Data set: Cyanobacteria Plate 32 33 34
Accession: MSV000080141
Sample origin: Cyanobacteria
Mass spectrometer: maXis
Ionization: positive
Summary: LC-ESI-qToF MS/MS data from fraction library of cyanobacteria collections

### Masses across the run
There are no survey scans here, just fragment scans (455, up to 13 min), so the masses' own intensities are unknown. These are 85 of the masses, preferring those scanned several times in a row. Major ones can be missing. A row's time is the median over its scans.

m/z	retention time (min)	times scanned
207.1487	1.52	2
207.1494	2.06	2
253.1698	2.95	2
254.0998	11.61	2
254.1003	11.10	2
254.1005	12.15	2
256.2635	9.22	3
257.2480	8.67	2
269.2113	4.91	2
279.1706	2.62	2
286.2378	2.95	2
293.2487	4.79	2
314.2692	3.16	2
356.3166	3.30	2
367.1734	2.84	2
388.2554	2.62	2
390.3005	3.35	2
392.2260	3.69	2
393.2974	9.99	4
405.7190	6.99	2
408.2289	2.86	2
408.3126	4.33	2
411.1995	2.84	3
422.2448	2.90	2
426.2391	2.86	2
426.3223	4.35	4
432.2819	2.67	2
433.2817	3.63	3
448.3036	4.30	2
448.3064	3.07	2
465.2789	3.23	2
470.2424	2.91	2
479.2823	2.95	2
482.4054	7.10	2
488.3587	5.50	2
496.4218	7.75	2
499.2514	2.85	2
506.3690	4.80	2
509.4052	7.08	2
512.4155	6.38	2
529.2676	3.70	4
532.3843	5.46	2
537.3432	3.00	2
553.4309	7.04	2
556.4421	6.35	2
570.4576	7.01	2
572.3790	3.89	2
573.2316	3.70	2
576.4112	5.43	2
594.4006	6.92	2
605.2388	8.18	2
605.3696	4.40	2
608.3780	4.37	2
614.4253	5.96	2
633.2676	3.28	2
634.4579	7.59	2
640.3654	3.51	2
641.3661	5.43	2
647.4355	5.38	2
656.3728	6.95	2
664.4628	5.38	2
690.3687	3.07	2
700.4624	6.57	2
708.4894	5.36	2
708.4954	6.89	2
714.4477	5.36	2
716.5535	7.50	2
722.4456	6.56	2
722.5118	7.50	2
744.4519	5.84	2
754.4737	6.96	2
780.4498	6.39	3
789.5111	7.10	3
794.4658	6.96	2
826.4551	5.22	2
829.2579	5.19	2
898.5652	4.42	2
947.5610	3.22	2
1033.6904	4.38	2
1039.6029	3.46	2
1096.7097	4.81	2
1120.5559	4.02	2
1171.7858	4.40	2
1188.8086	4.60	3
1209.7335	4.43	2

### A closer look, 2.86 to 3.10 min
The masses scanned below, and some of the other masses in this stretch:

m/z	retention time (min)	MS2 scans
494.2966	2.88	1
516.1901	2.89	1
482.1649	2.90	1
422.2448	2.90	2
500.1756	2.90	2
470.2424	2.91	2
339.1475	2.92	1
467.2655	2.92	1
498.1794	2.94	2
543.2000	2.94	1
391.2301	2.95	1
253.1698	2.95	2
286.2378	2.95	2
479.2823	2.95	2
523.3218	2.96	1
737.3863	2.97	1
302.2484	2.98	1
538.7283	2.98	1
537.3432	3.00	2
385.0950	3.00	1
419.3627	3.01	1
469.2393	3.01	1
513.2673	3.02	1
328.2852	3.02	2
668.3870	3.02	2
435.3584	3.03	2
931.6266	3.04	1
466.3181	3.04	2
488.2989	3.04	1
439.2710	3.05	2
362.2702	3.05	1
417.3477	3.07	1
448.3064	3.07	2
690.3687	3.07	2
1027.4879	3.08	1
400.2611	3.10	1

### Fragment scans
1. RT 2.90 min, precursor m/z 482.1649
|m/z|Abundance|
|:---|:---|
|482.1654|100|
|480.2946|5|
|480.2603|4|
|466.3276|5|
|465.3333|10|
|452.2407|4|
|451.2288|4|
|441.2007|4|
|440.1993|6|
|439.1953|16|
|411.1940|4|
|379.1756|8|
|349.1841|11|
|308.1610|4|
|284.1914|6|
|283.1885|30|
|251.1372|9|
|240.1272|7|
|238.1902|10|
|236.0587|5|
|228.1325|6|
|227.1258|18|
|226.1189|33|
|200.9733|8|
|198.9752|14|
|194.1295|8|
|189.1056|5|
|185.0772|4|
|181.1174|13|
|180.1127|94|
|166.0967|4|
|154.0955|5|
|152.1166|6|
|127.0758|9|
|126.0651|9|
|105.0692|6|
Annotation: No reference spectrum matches. No confident formula. Small ions: 127.0758 C7H11O2+, 105.0692 C8H9+.

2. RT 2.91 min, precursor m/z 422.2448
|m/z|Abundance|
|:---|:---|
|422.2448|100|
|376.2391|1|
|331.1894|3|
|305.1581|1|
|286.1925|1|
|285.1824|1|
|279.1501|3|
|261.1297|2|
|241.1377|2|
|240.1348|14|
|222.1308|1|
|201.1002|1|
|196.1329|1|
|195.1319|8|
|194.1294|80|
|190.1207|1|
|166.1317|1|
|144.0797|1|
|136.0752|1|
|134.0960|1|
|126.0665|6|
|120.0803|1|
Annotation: Best ion formula, uncertain: C25H32N3O3+. This ion alone may not settle the call.
Annotated peaks:
- 126.0665 = C5H8N3O+
- 194.1294 = C10H16N3O+
- 240.1348 = C11H18N3O3+ (C14H14 lost)
- 422.2448 = C25H32N3O3+ (precursor)

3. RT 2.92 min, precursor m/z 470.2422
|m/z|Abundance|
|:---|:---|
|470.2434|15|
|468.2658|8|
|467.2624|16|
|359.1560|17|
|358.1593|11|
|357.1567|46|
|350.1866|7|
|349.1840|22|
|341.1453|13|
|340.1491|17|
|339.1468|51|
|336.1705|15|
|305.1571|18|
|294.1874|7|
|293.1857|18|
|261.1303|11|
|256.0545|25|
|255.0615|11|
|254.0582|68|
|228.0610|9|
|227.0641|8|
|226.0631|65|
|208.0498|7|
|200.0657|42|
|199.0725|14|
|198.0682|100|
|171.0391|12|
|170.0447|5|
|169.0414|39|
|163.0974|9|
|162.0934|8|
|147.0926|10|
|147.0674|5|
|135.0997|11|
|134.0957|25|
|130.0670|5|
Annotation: C23H37ClN3O5+; most likely C23H36ClN3O5 as [M+H]+. No structure assigned.
Annotated peaks:
- 134.0957 = C9H12N+
- 147.0674 = C6H12ClN2+
- 163.0974 = C7H15O4+
- 169.0414 = C9H10ClO+
- 171.0391 = C6H7N2O4+
- 198.0682 = C10H13ClNO+
- 200.0657 = C7H10N3O4+
- 226.0631 = C11H13ClNO2+
- 228.0610 = C8H10N3O5+
- 339.1468 = C17H24ClN2O3+ (C6H13NO2 lost)
- 357.1567 = C17H26ClN2O4+ (C6H11NO lost)
- 470.2434 = C23H37ClN3O5+ (precursor)

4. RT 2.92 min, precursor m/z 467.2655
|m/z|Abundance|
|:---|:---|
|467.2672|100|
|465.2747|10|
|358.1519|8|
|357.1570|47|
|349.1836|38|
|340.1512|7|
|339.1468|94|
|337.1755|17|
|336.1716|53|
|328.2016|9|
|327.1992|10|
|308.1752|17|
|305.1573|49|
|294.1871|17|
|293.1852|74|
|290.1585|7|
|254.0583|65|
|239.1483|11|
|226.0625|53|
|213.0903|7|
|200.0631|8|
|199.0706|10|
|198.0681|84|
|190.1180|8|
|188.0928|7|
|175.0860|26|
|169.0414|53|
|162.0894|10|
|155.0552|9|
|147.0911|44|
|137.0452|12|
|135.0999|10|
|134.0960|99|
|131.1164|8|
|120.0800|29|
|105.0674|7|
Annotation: The ion is C26H35N4O4+. This ion alone may not settle the call.
Annotated peaks:
- 120.0800 = C8H10N+
- 134.0960 = C9H12N+
- 137.0452 = C5H5N4O+
- 147.0911 = C9H11N2+
- 155.0552 = C5H7N4O2+
- 175.0860 = C10H11N2O+
- 188.0928 = C8H14NO4+
- 190.1180 = C7H16N3O3+
- 198.0681 = C13H10O2+•
- 213.0903 = C14H13O2+
- 293.1852 = C16H25N2O3+ (C10H10N2O lost)
- 308.1752 = C19H22N3O+ (C7H13NO3 lost)
- 327.1992 = C24H25N+•
- 328.2016 = C19H26N3O2+ (C7H9NO2 lost)
- 336.1716 = C20H22N3O2+ (C6H13NO2 lost)
- 357.1570 = C18H21N4O4+ (C8H14 lost)
- 467.2672 = C26H35N4O4+ (precursor)

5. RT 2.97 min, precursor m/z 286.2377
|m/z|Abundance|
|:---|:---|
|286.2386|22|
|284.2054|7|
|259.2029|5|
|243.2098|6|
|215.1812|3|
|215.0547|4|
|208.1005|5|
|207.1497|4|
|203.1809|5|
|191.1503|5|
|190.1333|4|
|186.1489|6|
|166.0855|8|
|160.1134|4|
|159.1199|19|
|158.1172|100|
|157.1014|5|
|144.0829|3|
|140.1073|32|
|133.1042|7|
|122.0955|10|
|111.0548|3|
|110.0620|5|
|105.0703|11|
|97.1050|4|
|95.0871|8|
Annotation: C16H32NO3+; most likely C16H31NO3 as [M+H]+. No structure assigned.
Annotated peaks:
- 105.0703 = C8H9+
- 122.0955 = C8H12N+
- 140.1073 = C8H14NO+ (C8H18O2 lost)
- 157.1014 = C12H13+
- 158.1172 = C8H16NO2+ (C8H16O lost)
- 186.1489 = C10H20NO2+ (C6H12O lost)
- 286.2386 = C16H32NO3+ (precursor)

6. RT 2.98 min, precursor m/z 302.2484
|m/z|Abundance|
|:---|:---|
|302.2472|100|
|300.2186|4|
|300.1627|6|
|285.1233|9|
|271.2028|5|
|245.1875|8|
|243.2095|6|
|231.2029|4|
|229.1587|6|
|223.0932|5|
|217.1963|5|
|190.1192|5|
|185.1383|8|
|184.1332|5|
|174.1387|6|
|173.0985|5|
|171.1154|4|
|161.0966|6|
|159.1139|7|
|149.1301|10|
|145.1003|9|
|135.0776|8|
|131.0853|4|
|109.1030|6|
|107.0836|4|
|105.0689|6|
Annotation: Best ion formula, uncertain: C20H32NO+.

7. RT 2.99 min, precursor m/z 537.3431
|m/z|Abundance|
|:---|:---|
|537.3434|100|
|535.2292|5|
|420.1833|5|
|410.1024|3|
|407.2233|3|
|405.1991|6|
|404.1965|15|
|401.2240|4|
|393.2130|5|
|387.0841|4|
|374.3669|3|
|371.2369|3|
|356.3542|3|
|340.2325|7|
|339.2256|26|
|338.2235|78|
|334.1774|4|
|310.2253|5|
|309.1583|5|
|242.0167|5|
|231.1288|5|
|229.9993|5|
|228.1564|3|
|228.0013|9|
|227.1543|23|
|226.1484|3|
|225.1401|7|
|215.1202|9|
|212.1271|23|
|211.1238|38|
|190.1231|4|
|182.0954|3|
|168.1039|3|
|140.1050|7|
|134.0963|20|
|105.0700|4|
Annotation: The ion is C31H45N4O4+.
Annotated peaks:
- 105.0700 = C8H9+
- 134.0963 = C9H12N+
- 182.0954 = C13H12N+
- 190.1231 = C12H16NO+
- 211.1238 = C14H15N2+
- 212.1271 = C11H18NO3+
- 227.1543 = C15H19N2+
- 309.1583 = C19H21N2O2+
- 334.1774 = C17H24N3O4+
- 338.2235 = C21H28N3O+ (C10H17NO3 lost)
- 404.1965 = C26H28O4+•
- 407.2233 = C26H31O4+ (C5H14N4 lost)
- 537.3434 = C31H45N4O4+ (precursor)

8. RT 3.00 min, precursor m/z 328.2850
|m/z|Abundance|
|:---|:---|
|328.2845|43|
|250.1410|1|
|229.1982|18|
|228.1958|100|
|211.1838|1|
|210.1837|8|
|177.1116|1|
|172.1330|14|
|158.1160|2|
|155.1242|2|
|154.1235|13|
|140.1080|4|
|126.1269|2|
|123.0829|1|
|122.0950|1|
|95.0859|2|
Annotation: The ion is C19H38NO3+.
Annotated peaks:
- 154.1235 = C9H16NO+ (C10H22O2 lost)
- 172.1330 = C9H18NO2+ (C10H20O lost)
- 210.1837 = C13H24NO+ (C6H14O2 lost)
- 228.1958 = C13H26NO2+ (C6H12O lost)
- 328.2845 = C19H38NO3+ (precursor)

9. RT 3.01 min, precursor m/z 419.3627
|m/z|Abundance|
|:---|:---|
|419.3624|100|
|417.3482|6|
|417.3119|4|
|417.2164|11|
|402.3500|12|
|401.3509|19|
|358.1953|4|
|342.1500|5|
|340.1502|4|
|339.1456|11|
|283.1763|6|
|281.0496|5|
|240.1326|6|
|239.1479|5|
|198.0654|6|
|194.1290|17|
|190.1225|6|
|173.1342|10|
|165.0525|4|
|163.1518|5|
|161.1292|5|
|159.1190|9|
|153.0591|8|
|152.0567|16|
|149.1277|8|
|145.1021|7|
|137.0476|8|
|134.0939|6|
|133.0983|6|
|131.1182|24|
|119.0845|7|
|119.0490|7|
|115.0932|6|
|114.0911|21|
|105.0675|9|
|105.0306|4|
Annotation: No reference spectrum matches. No confident formula. Precursor loses H2O to 401.3509. Small ions: 149.1277 C6H17N2O2+, 145.1021 C11H13+, 131.1182 C6H15N2O+.

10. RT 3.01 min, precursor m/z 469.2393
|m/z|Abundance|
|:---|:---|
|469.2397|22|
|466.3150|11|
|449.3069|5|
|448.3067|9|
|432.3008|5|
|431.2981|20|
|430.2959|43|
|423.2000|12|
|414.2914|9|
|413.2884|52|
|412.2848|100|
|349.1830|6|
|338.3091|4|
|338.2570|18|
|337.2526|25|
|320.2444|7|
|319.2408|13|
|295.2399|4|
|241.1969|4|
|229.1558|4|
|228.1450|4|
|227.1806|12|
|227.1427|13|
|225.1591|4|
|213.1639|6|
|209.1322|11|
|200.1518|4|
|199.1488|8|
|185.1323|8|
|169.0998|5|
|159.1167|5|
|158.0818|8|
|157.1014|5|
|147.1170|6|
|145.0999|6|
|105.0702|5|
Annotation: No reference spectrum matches. No confident formula. Small ions: 159.1167 C12H15+, 158.0818 C7H12NO3+, 147.1170 C11H15+, 105.0702 C8H9+.

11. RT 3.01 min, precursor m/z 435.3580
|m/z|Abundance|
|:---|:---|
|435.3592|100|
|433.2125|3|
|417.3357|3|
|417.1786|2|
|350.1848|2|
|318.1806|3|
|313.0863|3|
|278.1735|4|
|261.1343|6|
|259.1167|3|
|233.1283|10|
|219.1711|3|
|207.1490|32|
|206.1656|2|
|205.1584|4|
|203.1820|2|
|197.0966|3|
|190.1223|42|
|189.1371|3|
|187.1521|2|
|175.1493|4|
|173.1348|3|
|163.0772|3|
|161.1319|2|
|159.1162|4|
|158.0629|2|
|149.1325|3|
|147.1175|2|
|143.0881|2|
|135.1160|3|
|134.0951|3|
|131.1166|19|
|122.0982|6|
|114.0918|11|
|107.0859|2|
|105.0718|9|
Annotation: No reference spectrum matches. No confident formula. Small ions: 161.1319 C12H17+, 159.1162 C12H15+, 149.1325 C11H17+, 114.0918 C6H12NO+.

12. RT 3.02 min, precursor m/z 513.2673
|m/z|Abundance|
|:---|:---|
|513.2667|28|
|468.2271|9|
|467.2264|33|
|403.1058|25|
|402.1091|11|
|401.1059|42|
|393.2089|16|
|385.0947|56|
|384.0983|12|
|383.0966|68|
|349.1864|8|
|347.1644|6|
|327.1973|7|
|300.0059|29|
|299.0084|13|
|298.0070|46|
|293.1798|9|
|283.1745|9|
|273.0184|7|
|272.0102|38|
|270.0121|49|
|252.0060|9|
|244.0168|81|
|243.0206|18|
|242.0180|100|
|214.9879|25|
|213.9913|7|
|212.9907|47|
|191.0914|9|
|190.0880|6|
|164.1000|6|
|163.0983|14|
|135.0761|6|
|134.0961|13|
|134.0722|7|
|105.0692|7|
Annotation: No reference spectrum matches. No confident formula. Precursor loses C2H6O to 467.2264. Small ions: 134.0961 C9H12N+, 105.0692 C8H9+.

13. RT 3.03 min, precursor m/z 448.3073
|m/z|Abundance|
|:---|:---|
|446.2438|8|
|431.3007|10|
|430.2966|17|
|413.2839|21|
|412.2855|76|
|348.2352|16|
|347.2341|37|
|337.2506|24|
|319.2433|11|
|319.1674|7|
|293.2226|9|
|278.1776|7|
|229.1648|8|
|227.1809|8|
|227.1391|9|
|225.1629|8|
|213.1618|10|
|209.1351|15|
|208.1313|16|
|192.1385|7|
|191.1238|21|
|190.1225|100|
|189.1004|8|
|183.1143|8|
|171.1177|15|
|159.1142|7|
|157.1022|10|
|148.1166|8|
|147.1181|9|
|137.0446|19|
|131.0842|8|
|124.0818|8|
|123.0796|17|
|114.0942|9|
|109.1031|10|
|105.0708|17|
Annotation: glycocholic acid, CC(CCC(=O)NCC(=O)O)C1CCC2C3C(O)CC4CC(O)CCC4(C)C3CC(O)C12C or a close isomer (C26H43NO6, [M+H-H2O]+). Class: Steroids and steroid derivatives.
Annotated peaks:
- 105.0708 = C8H9+
- 123.0796 = C8H11O+
- 137.0446 = C4H9O5+
- 171.1177 = C13H15+
- 190.1225 = C12H16NO+
- 192.1385 = C12H18NO+
- 225.1629 = C17H21+
- 227.1809 = C17H23+
- 319.2433 = C24H31+
- 337.2506 = C24H33O+
- 412.2855 = C26H38NO3+ (2 H2O lost)
- 430.2966 = C26H40NO4+ (H2O lost)
Candidates, with the chance of each:
- glycocholic acid, CC(CCC(=O)NCC(=O)O)C1CCC2C3C(O)CC4CC(O)CCC4(C)C3CC(O)C12C as [M+H-H2O]+ 0.44
- CC(CCC(=O)NCC(=O)O)C1CCC2C3CC(O)C4CC(O)CCC4(C)C3CC(O)C12C as [M+H-H2O]+ 0.05
- CC(CCC(=O)NCC(=O)O)C1CCC2C3C=CC4CC(O)CCC4(C)C3CC(O)C12C as [M+H]+ (in silico) 0.04
- 7-oxo-glycolithocholate, CC(CCC(=O)NCC(=O)O)C1CCC2C3C(=O)CC4CC(O)CCC4(C)C3CCC12C as [M+H]+ 0.03
- other 0.44

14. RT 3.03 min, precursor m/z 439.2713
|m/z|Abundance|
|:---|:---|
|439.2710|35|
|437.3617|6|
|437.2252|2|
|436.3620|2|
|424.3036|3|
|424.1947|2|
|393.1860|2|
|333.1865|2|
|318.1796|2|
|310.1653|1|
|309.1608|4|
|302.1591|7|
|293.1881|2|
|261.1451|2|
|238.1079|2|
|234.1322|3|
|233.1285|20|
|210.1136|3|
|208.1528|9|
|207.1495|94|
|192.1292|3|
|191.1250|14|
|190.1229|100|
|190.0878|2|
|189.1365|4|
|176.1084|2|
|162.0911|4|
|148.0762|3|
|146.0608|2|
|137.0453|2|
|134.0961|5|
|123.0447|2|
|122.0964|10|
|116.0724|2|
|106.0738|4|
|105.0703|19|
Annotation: C25H35N4O3+; most likely C25H34N4O3 as [M+H]+. No structure assigned.
Annotated peaks:
- 105.0703 = C8H9+
- 122.0964 = C8H12N+
- 134.0961 = C9H12N+
- 162.0911 = C10H12NO+
- 190.1229 = C12H16NO+
- 207.1495 = C12H19N2O+
- 233.1285 = C13H17N2O2+
- 309.1608 = C19H21N2O2+ (C6H14N2O lost)
- 439.2710 = C25H35N4O3+ (precursor)
Candidates for C25H34N4O3 [M+H]+, with the chance of each:
- NCCCC(=O)NC(Cc1ccccc1)C(=O)NCCCC(=O)NCCc1ccccc1 (in silico) 0.12
- other 0.88

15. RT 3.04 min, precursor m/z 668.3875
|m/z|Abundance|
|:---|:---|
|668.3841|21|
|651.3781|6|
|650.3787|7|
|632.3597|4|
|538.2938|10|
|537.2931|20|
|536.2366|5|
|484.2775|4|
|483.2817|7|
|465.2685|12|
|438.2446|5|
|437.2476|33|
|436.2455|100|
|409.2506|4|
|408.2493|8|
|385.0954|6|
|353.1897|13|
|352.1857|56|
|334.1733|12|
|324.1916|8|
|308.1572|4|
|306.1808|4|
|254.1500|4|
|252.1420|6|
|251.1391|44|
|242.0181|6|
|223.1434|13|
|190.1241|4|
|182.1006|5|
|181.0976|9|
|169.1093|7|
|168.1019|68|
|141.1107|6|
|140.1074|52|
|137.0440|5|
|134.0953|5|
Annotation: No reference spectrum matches. No confident formula. Small ions: 140.1074 C8H14NO+.

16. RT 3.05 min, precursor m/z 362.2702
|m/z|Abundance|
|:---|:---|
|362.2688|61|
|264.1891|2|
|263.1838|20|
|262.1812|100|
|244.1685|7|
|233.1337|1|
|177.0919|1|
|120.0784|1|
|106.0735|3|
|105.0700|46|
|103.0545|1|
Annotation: Best ion formula, uncertain: C22H36NO3+.
Annotated peaks:
- 105.0700 = C8H9+
- 244.1685 = C16H22NO+ (C6H14O2 lost)
- 262.1812 = C16H24NO2+ (C6H12O lost)
- 362.2688 = C22H36NO3+ (precursor)

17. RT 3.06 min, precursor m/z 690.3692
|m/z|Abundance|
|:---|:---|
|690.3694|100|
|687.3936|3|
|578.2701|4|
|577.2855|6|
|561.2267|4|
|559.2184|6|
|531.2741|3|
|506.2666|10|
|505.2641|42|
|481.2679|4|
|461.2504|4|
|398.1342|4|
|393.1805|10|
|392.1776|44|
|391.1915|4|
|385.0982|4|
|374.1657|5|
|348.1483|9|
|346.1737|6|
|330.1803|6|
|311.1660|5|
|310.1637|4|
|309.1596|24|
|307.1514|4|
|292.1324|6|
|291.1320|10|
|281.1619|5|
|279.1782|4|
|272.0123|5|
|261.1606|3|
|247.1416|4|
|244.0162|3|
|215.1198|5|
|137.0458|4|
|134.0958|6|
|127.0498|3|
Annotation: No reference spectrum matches. No confident formula. Small ions: 134.0958 C9H12N+, 127.0498 C5H7N2O2+.

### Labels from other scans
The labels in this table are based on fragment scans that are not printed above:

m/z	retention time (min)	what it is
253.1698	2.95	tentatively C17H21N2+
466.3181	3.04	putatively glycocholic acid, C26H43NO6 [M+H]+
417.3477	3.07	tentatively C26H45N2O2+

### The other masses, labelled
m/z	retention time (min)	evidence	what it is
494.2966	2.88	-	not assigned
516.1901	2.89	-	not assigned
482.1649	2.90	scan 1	not assigned
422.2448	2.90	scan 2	tentatively C25H32N3O3+
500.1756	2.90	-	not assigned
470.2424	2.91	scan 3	probably C23H36ClN3O5 [M+H]+
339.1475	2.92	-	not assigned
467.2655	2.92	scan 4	probably C26H35N4O4+
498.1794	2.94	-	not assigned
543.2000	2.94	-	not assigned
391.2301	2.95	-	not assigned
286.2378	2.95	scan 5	probably C16H31NO3 [M+H]+
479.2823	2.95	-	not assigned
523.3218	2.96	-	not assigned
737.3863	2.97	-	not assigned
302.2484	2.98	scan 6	tentatively C20H32NO+
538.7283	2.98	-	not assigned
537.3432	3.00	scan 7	C31H45N4O4+
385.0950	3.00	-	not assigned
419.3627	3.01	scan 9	not assigned
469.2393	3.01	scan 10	not assigned
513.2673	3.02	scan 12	not assigned
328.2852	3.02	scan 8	C19H38NO3+
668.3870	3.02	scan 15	not assigned
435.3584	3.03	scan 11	not assigned
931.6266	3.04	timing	probably [2M+H]+ of the molecule that gives 466.3181 (putatively glycocholic acid)
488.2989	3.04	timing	probably [M+Na]+ of the molecule that gives 466.3181 (putatively glycocholic acid)
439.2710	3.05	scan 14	probably C25H34N4O3 [M+H]+
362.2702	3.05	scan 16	tentatively C22H36NO3+
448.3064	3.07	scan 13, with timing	probably [M+H-H2O]+ of the molecule that gives 466.3181 (putatively glycocholic acid)
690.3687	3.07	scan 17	not assigned
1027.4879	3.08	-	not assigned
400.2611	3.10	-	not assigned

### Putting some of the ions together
- At 3.04 min, 4 masses probably come from one molecule, putatively glycocholic acid (C26H43NO6): 466.3181 [M+H]+, 488.2989 [M+Na]+, 448.3064 [M+H-H2O]+ and 931.6266 [2M+H]+.